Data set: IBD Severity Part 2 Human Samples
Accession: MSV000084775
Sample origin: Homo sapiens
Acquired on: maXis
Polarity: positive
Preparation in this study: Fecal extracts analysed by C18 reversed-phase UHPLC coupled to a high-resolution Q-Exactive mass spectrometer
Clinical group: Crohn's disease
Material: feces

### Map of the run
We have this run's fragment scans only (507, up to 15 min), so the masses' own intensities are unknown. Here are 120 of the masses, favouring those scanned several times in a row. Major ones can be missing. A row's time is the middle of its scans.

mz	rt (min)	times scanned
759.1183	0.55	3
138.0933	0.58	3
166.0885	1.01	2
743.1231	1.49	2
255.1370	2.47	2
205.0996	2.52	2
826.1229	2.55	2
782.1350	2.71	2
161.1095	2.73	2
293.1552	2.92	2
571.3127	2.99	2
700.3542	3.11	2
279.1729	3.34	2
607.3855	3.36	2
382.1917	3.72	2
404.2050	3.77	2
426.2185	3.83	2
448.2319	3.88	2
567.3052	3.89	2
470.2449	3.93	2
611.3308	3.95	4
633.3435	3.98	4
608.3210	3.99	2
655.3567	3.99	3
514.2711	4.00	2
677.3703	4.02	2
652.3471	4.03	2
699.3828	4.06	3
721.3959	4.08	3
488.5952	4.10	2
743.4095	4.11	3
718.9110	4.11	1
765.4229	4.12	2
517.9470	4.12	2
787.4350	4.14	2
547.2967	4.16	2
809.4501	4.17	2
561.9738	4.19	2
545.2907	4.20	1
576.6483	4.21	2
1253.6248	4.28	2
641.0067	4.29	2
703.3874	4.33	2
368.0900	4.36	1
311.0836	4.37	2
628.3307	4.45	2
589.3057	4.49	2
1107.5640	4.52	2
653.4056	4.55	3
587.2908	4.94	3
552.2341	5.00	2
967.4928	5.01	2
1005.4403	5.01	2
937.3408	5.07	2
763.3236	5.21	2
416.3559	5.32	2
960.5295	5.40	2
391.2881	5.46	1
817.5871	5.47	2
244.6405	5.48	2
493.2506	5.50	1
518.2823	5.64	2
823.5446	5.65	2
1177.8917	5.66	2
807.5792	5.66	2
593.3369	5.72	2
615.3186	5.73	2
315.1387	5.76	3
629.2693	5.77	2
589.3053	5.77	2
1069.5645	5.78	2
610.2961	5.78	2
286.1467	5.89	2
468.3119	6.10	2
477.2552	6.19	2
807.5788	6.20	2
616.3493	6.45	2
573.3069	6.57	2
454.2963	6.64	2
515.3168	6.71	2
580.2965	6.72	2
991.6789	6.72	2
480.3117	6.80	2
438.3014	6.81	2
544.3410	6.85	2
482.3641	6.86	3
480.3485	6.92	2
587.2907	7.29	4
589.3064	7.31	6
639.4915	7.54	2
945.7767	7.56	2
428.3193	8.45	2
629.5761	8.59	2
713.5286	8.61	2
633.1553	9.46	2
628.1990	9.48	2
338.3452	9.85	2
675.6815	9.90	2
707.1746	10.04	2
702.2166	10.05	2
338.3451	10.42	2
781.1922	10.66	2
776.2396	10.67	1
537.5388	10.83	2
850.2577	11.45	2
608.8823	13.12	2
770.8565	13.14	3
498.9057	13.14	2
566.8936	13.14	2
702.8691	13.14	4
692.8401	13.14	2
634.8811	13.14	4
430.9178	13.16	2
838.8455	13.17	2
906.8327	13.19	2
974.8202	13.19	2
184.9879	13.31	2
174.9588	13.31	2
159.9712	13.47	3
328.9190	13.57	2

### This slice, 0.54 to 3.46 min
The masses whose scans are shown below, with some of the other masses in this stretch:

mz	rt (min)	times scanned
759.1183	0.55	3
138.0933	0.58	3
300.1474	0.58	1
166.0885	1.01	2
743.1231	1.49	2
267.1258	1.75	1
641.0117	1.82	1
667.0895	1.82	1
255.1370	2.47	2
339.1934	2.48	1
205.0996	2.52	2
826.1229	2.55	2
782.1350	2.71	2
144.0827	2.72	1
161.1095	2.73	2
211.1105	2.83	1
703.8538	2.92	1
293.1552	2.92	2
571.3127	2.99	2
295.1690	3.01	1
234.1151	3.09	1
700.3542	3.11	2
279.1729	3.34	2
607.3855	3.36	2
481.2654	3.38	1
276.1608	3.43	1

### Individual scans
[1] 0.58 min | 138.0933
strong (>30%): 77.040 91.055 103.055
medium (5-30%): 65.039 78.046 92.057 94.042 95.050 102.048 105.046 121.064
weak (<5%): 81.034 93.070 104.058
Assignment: The ion is C8H12NO+.
Peak formulas, by exact mass: 103.055 = C8H7+ (H2O + NH3 lost); 102.048 = C8H6+•; 95.050 = C6H7O+ (C2H5N lost); 94.042 = C6H6O+•; 93.070 = C7H9+ (CH3NO lost); 91.055 = C7H7+ (CH5NO lost); 77.040 = C6H5+ (C2H7NO lost); 65.039 = C5H5+ (C3H7NO lost)

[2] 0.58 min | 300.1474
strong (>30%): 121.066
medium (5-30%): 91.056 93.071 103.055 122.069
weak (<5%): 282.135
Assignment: The ion is C14H22NO6+.
Peak formulas, by exact mass: 121.066 = C8H9O+; 103.055 = C8H7+; 93.071 = C7H9+; 91.056 = C7H7+

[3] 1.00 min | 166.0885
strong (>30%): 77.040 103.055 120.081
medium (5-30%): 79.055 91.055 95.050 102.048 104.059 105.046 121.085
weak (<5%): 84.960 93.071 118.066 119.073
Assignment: [M+H]+ of C9H11NO2; best candidate, uncertain: Phenylalanine, NC(Cc1ccccc1)C(=O)O.
Peak formulas, by exact mass: 120.081 = C8H10N+ (CH2O2 lost); 103.055 = C8H7+ (CH5NO2 lost); 95.050 = C6H7O+ (C3H5NO lost); 93.071 = C7H9+ (C2H3NO2 lost); 91.055 = C7H7+ (C2H5NO2 lost); 79.055 = C6H7+ (C3H5NO2 lost); 77.040 = C6H5+ (C3H7NO2 lost)
Structure candidates for C9H11NO2 [M+H]+, most likely first: Phenylalanine, NC(Cc1ccccc1)C(=O)O 0.67; none of these 0.33

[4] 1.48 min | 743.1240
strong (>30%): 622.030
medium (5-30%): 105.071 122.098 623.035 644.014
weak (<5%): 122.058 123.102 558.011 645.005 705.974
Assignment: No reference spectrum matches. Formula: undetermined. By mass alone: 122.098 C8H12N+, 105.071 C8H9+.

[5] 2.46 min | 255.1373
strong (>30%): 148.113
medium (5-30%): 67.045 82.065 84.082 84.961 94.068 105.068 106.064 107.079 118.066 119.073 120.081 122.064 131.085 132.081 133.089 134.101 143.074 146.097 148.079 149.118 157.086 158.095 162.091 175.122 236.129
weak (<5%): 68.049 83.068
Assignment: Ion C12H19N2O4+, likely [M+H]+ of C12H18N2O4; structure open.
Peak formulas, by exact mass: 157.086 = C8H13O3+ (C4H6N2O lost); 148.113 = C10H14N+; 146.097 = C10H12N+; 143.074 = C10H9N+•; 133.089 = C9H11N+•; 132.081 = C9H10N+; 131.085 = C10H11+; 120.081 = C8H10N+; 118.066 = C8H8N+; 84.082 = C5H10N+; 82.065 = C5H8N+; 68.049 = C4H6N+

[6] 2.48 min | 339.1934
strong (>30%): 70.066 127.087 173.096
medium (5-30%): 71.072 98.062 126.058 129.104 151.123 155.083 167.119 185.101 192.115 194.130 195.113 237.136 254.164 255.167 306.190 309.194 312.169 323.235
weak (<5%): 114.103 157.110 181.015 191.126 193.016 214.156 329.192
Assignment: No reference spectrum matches. Formula: undetermined. By mass alone: 129.104 C6H13N2O+, 98.062 C5H8NO+, 70.066 C4H8N+. Possible markers: 70.066 (proline immonium).

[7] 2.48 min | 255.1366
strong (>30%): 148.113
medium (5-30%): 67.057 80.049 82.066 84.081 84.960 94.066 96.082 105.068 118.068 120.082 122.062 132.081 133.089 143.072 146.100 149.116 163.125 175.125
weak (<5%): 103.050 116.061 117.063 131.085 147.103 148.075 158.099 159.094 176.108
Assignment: Ion C12H19N2O4+, likely [M+H]+ of C12H18N2O4; structure open.
Peak formulas, by exact mass: 176.108 = C11H14NO+ (CH5NO3 lost); 175.125 = C11H15N2+ (CH4O4 lost); 163.125 = C10H15N2+ (C2H4O4 lost); 158.099 = C11H12N+; 148.113 = C10H14N+; 147.103 = C7H15O3+; 143.072 = C7H11O3+; 133.089 = C9H11N+•; 132.081 = C9H10N+; 122.062 = C7H8NO+; 120.082 = C8H10N+; 96.082 = C6H10N+; 94.066 = C6H8N+; 84.081 = C5H10N+; 82.066 = C5H8N+

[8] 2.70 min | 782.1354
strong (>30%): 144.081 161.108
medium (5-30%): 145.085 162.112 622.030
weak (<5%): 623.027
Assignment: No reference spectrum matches. Formula: undetermined. By mass alone: 161.108 C10H13N2+, 144.081 C10H10N+.

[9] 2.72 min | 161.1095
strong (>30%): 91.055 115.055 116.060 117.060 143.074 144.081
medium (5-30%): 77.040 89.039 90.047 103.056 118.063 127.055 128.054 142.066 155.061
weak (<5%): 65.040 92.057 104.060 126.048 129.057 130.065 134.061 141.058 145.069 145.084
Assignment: [M+H]+ of C10H12N2, probably Tryptamine, NCCc1c[nH]c2ccccc12. Likely class: Indoles and derivatives.
Peak formulas, by exact mass: 144.081 = C10H10N+ (NH3 lost); 143.074 = C10H9N+•; 115.055 = C9H7+ (CH6N2 lost); 103.056 = C8H7+ (C2H6N2 lost); 91.055 = C7H7+ (C3H6N2 lost); 90.047 = C7H6+•; 89.039 = C7H5+ (C3H8N2 lost); 77.040 = C6H5+ phenyl
Structure candidates for C10H12N2 [M+H]+, most likely first: Tryptamine, NCCc1c[nH]c2ccccc12 0.78; none of these 0.22

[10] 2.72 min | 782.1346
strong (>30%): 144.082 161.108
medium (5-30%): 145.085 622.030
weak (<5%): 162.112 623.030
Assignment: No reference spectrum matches. Formula: undetermined. By mass alone: 161.108 C10H13N2+, 144.082 C10H10N+.

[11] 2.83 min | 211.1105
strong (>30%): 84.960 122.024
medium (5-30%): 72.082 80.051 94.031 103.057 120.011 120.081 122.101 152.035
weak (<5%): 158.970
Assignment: Ion C10H15N2O3+, likely [M+H]+ of C10H14N2O3; structure open.
Peak formulas, by exact mass: 152.035 = C7H6NO3+ (C3H9N lost); 122.024 = C6H4NO2+ (C4H11NO lost); 120.081 = C8H10N+ (C2H5NO3 lost); 80.051 = C5H6N+; 72.082 = C4H10N+

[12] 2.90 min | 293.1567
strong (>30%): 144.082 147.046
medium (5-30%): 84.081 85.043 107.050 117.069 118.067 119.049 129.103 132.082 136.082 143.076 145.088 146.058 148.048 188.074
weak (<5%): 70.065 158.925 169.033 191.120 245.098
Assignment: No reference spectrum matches. Formula: undetermined. By mass alone: 84.081 C5H10N+.

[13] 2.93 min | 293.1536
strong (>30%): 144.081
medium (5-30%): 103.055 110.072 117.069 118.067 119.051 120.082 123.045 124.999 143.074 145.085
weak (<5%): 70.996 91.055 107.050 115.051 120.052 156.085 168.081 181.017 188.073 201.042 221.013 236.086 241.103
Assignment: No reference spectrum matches. Formula: undetermined. By mass alone: 144.081 C10H10N+, 120.082 C8H10N+, 118.067 C8H8N+, 103.055 C8H7+.

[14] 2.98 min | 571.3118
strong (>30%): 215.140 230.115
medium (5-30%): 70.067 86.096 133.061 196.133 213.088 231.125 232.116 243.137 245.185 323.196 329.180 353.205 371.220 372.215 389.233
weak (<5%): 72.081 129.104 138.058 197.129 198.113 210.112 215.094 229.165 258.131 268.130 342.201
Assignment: Tentative composition C25H43N6O9+.
Peak formulas, by exact mass: 372.215 = C17H30N3O6+; 371.220 = C18H31N2O6+; 353.205 = C13H29N4O7+; 329.180 = C9H25N6O7+; 323.196 = C12H27N4O6+; 230.115 = C9H16N3O4+; 215.140 = C10H19N2O3+; 86.096 = C5H12N+; 72.081 = C4H10N+
Structure candidates for C25H42N6O9 [M+H]+, most likely first: CCC(C)C(NC(=O)C(N)CCC(=O)O)C(=O)NC(C(=O)N1CCCC1C(=O)NC(CC(N)=O)C(=O)O)C(C)C 0.11; none of these 0.89

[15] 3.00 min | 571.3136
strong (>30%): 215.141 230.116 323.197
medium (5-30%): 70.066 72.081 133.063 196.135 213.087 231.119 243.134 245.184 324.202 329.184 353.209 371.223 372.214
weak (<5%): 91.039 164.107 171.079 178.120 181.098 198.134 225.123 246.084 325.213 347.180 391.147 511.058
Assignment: Ion C25H43N6O9+, likely [M+H]+ of C25H42N6O9; structure open. A better scan would help confirm this.
Peak formulas, by exact mass: 353.209 = C18H29N2O5+; 230.116 = C9H16N3O4+; 215.141 = C10H19N2O3+; 196.135 = C11H18NO2+; 181.098 = C9H13N2O2+; 178.120 = C6H16N3O3+; 72.081 = C4H10N+; 70.066 = C4H8N+
Structure candidates for C25H42N6O9 [M+H]+, most likely first: CCC(C)C(NC(=O)C(N)CCC(=O)O)C(=O)NC(C(=O)N1CCCC1C(=O)NC(CC(N)=O)C(=O)O)C(C)C 0.40; none of these 0.60

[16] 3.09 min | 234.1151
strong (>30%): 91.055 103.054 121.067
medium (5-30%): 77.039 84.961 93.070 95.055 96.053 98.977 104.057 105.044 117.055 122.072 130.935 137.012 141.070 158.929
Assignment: The ion is C13H16NO3+.
Peak formulas, by exact mass: 121.067 = C8H9O+; 117.055 = C5H9O3+; 103.054 = C8H7+; 93.070 = C7H9+; 91.055 = C7H7+; 77.039 = C6H5+

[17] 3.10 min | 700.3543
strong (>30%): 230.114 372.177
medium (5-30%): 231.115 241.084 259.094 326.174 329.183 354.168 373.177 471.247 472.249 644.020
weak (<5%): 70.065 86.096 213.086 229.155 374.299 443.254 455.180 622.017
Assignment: [M+H]+ of C30H49N7O12; a weak lead is CCC(C)C(NC(=O)C(CCC(=O)O)NC(=O)C(N)CCC(=O)O)C(=O)NC(C(=O)N1CCCC1C(=O)NC(CC(N)=O)C(=O)O)C(C)C or something close to it.
Peak formulas, by exact mass: 472.249 = C25H34N3O6+
Structure candidates for C30H49N7O12 [M+H]+, most likely first: CCC(C)C(NC(=O)C(CCC(=O)O)NC(=O)C(N)CCC(=O)O)C(=O)NC(C(=O)N1CCCC1C(=O)NC(CC(N)=O)C(=O)O)C(C)C 0.33; none of these 0.67

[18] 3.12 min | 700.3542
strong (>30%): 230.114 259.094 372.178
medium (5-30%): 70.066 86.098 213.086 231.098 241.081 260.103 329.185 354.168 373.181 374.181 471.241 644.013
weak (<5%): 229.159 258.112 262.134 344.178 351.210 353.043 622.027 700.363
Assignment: Ion C30H50N7O12+, likely [M+H]+ of C30H49N7O12; structure open. Likely class: Carboxylic acids and derivatives.
Peak formulas, by exact mass: 700.363 = C30H50N7O12+ precursor; 241.081 = C5H13N4O7+; 70.066 = C4H8N+
Structure candidates for C30H49N7O12 [M+H]+, most likely first: CCC(C)C(NC(=O)C(CCC(=O)O)NC(=O)C(N)CCC(=O)O)C(=O)NC(C(=O)N1CCCC1C(=O)NC(CC(N)=O)C(=O)O)C(C)C 0.49; none of these 0.51

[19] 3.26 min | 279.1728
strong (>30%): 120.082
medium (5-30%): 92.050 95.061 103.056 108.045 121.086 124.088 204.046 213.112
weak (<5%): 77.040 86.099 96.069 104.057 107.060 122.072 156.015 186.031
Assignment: Ion C15H23N2O3+, likely [M+H]+ of C15H22N2O3; structure open. Likely class: Carboxylic acids and derivatives.
Peak formulas, by exact mass: 120.082 = C8H10N+; 108.045 = C6H6NO+; 103.056 = C8H7+; 95.061 = C5H7N2+; 92.050 = C6H6N+
Structure candidates for C15H22N2O3 [M+H]+, most likely first: H-Phe-Leu-OH, CC(C)CC(NC(=O)C(N)Cc1ccccc1)C(=O)O 0.06; Phenylalanylisoleucine, CCC(C)C(NC(=O)C(N)Cc1ccccc1)C(=O)O 0.04; none of these 0.90

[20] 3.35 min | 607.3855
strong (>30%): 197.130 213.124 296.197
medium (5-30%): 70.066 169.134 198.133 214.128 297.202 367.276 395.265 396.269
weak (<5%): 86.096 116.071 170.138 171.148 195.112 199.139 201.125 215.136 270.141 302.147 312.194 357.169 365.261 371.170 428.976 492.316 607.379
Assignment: [M+H]+ of C30H50N6O7; a weak lead is CC(C)C(NC(=O)C1CCCN1)C(=O)NC(C(=O)NC(C(=O)N1CCCC1C(=O)N1CCCC1C(=O)O)C(C)C)C(C)C or something close to it. Likely class: Polypeptides.
Peak formulas, by exact mass: 607.379 = C30H51N6O7+ precursor; 357.169 = C16H25N2O7+; 312.194 = C15H26N3O4+; 213.124 = C10H17N2O3+; 201.125 = C9H17N2O3+; 197.130 = C10H17N2O2+; 169.134 = C9H17N2O+; 116.071 = C5H10NO2+; 70.066 = C4H8N+

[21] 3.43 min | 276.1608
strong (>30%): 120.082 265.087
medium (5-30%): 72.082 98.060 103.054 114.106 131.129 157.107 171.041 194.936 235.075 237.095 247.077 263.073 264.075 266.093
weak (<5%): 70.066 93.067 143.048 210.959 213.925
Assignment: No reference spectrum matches. Formula: undetermined. By mass alone: 120.082 C8H10N+, 103.054 C8H7+, 72.082 C4H10N+. Possible markers: 120.082 (phenylalanine immonium).

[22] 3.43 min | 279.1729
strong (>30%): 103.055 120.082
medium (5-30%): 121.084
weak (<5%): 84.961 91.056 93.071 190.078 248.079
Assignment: [M+H]+ of C15H22N2O3; a weak lead is 2-[[(2S)-2-amino-3-phenylpropanoyl]amino]hexanoic acid, CCCCC(NC(=O)C(N)Cc1ccccc1)C(=O)O or something close to it. Likely class: Carboxylic acids and derivatives.
Peak formulas, by exact mass: 120.082 = C8H10N+; 103.055 = C8H7+

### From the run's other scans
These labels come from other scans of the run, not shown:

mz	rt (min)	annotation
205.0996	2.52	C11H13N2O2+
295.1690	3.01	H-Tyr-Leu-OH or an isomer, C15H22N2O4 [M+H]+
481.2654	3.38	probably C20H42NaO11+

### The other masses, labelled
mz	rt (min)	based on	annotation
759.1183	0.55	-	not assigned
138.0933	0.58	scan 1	C8H12NO+
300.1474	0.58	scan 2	C14H22NO6+
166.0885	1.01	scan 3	tentatively Phenylalanine, C9H11NO2 [M+H]+
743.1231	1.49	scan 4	not assigned
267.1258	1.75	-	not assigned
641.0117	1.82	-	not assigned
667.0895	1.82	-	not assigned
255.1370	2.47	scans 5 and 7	probably C12H18N2O4 [M+H]+
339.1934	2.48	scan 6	not assigned
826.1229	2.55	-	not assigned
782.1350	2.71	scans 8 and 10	not assigned
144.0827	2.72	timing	probably [M+H-NH3]+ of the molecule that gives 161.1095 (likely Tryptamine)
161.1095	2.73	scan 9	likely Tryptamine, C10H12N2 [M+H]+
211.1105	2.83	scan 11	probably C10H14N2O3 [M+H]+
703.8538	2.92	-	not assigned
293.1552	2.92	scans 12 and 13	not assigned
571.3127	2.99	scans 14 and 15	probably C25H42N6O9 [M+H]+
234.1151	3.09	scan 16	C13H16NO3+
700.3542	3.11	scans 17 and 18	tentatively CCC(C)C(NC(=O)C(CCC(=O)O)NC(=O)C(N)CCC(=O)O)C(=O)NC(C(=O)N1CCCC1C(=O)NC(CC(N)=O)C(=O)O)C(C)C or an isomer, C30H49N7O12 [M+H]+
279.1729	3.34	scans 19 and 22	tentatively 2-[[(2S)-2-amino-3-phenylpropanoyl]amino]hexanoic acid or an isomer, C15H22N2O3 [M+H]+
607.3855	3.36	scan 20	tentatively CC(C)C(NC(=O)C1CCCN1)C(=O)NC(C(=O)NC(C(=O)N1CCCC1C(=O)N1CCCC1C(=O)O)C(C)C)C(C)C or an isomer, C30H50N6O7 [M+H]+
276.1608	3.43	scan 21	not assigned

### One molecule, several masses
- At 2.73 min, 2 masses probably come from one molecule, likely Tryptamine (C10H12N2): 161.1095 [M+H]+ and 144.0827 [M+H-NH3]+.